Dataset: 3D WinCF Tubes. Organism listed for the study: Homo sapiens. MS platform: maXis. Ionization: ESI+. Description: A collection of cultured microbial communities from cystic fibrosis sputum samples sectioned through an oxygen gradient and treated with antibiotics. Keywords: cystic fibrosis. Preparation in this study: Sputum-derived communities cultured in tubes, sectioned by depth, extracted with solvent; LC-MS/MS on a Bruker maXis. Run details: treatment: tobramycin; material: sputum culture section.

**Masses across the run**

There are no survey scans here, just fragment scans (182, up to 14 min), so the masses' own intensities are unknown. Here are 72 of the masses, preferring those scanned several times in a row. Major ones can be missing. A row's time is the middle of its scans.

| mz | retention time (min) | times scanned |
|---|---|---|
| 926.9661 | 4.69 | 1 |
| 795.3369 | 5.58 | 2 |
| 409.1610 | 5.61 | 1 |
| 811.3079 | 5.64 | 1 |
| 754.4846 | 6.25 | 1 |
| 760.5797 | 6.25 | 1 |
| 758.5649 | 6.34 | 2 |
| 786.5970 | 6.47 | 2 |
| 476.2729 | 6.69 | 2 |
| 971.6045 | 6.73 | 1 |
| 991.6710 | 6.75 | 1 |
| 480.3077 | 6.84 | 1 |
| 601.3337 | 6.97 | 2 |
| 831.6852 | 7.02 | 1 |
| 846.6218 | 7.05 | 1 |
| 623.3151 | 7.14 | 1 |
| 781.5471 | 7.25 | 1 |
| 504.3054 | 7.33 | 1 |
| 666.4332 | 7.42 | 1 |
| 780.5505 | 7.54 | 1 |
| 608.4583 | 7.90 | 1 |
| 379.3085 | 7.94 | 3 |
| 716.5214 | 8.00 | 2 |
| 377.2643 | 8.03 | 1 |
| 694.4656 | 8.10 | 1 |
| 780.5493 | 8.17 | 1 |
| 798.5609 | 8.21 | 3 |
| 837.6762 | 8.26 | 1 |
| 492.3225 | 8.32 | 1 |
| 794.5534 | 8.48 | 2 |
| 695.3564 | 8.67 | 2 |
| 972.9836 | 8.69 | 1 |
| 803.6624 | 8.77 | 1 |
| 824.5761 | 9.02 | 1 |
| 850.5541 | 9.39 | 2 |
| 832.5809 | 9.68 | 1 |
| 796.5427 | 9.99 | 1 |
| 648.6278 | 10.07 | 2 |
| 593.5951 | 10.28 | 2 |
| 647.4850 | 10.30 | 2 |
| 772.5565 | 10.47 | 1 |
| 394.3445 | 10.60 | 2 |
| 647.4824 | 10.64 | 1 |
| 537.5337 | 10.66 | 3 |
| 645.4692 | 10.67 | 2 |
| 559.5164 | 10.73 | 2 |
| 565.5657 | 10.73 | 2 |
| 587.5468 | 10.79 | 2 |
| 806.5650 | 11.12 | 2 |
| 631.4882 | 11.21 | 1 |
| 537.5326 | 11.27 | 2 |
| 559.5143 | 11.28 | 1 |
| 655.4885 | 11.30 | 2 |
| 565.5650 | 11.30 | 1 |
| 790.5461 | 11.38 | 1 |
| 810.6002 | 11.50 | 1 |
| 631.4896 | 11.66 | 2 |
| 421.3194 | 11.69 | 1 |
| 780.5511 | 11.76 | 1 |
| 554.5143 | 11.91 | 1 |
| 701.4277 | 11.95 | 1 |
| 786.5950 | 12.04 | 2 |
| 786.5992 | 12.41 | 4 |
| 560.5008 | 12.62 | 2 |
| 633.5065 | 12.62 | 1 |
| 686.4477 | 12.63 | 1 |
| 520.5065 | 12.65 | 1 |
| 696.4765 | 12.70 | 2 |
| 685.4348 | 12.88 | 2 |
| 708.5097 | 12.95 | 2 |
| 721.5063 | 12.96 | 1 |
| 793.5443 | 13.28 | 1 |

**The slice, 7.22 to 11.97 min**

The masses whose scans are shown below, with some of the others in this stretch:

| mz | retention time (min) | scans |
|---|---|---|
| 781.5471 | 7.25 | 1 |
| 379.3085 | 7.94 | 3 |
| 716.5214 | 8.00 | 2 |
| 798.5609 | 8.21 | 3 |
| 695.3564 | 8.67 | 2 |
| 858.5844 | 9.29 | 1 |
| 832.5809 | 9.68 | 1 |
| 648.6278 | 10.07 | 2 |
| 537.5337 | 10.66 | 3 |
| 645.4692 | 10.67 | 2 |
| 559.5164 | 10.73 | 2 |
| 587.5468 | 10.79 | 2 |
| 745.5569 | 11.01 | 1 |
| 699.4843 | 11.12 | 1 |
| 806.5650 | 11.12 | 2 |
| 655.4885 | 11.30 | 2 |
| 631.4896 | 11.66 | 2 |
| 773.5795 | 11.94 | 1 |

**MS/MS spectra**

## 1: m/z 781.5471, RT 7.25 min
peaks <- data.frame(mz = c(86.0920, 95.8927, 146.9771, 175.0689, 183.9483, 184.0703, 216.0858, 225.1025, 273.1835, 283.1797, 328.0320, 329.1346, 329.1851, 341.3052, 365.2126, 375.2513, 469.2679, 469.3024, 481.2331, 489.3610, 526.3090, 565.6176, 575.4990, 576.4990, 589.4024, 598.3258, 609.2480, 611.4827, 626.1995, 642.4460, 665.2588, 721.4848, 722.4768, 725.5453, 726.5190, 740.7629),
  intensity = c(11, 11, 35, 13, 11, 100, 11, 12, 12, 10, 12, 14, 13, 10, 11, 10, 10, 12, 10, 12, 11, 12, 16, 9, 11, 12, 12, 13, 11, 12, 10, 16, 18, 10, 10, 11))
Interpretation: Ion formula probably C43H78N2O8P+.

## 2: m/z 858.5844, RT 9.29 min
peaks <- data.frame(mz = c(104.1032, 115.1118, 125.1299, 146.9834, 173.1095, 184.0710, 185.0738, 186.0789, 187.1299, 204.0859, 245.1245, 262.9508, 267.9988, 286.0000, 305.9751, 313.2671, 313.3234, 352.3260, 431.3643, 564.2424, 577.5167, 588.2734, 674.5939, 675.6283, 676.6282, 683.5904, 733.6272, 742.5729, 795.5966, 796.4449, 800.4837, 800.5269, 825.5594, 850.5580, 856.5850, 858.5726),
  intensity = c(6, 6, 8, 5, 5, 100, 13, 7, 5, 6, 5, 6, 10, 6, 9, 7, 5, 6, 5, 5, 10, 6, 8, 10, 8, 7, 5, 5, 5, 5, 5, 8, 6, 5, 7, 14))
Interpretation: Ion formula probably C46H85NO11P+. Confidence 0.64.
Assigned peaks:
  115.1118 C7H15O+
  146.9834 C4H4O4P+
  204.0859 C8H14NO5+
  267.9988 C10H7NO6P+
  577.5167 C37H69O4+
  675.6283 C44H83O4+ (loss of C2H2NO7P)
  742.5729 C42H81NO7P+ (loss of C4H4O4)
  858.5726 C46H85NO11P+ precursor

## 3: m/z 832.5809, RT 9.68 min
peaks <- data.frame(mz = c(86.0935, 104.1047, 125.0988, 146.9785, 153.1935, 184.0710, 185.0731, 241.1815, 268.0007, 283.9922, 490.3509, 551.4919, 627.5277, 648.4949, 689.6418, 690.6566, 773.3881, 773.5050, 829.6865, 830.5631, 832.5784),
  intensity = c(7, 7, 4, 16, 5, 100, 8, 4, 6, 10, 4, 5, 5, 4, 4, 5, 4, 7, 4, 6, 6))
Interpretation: Ion formula probably C48H83NO8P+. Confidence 0.74.
Assigned peaks:
  268.0007 C10H7NO6P+
  283.9922 C10H7NO7P+
  490.3509 C29H48NO5+
  773.5050 C45H74O8P+ (loss of C3H9N)
  832.5784 C48H83NO8P+ precursor

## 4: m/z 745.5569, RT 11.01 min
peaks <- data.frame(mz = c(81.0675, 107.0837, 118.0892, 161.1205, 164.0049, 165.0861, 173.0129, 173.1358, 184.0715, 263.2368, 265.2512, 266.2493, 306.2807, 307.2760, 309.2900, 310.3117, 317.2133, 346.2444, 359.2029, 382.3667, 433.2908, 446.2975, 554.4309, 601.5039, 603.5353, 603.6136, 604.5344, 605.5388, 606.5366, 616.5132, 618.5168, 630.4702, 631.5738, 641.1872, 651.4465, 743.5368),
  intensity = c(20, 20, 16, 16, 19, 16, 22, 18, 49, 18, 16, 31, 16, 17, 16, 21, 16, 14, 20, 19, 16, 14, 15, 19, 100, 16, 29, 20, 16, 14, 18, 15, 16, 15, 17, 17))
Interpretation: Mass differences fit C5H7NO3 to 616.5132, C2H8NO4P to 604.5344.

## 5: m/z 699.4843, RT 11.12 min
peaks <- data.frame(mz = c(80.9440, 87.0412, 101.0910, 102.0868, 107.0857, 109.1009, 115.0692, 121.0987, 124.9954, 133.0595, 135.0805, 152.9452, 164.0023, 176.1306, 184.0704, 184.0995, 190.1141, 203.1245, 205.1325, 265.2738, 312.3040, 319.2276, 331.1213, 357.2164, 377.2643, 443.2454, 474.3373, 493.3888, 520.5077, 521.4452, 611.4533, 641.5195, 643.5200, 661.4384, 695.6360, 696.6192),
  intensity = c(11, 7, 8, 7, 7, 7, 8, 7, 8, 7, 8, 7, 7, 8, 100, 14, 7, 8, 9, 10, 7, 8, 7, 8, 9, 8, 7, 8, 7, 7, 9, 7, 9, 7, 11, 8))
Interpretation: Low-mass fragments fit 109.1009 C8H13+, 107.0857 C8H11+.

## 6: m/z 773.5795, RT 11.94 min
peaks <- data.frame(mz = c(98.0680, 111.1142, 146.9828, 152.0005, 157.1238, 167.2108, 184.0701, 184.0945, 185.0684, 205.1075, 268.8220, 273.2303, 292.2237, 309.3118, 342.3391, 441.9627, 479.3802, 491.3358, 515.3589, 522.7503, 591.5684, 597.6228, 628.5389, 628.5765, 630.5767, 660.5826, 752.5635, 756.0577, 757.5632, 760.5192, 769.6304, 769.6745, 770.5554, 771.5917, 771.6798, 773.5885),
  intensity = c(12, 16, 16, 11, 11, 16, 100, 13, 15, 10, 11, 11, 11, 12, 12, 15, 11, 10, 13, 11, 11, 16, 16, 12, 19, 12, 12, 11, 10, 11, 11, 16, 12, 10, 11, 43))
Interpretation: Ion formula probably C42H82N2O8P+.

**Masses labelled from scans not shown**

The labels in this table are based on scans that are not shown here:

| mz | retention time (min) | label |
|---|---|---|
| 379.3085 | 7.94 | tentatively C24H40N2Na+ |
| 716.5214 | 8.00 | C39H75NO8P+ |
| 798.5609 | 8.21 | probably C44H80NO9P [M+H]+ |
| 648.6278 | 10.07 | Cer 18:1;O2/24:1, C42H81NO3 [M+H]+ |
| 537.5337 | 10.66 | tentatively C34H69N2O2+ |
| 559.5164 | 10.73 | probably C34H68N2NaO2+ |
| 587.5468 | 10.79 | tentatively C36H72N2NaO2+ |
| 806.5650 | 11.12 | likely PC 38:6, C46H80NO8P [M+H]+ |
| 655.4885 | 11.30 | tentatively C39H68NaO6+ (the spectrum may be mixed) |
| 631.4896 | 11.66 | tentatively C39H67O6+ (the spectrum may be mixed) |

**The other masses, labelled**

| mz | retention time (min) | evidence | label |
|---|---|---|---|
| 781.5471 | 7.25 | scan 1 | tentatively C43H78N2O8P+ |
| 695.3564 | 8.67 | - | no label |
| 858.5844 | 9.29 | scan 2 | tentatively C46H85NO11P+ |
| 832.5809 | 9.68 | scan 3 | tentatively C48H83NO8P+ |
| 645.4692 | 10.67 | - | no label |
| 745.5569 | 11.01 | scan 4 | no label |
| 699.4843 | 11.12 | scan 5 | no label |
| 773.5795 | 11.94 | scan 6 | tentatively C42H82N2O8P+ |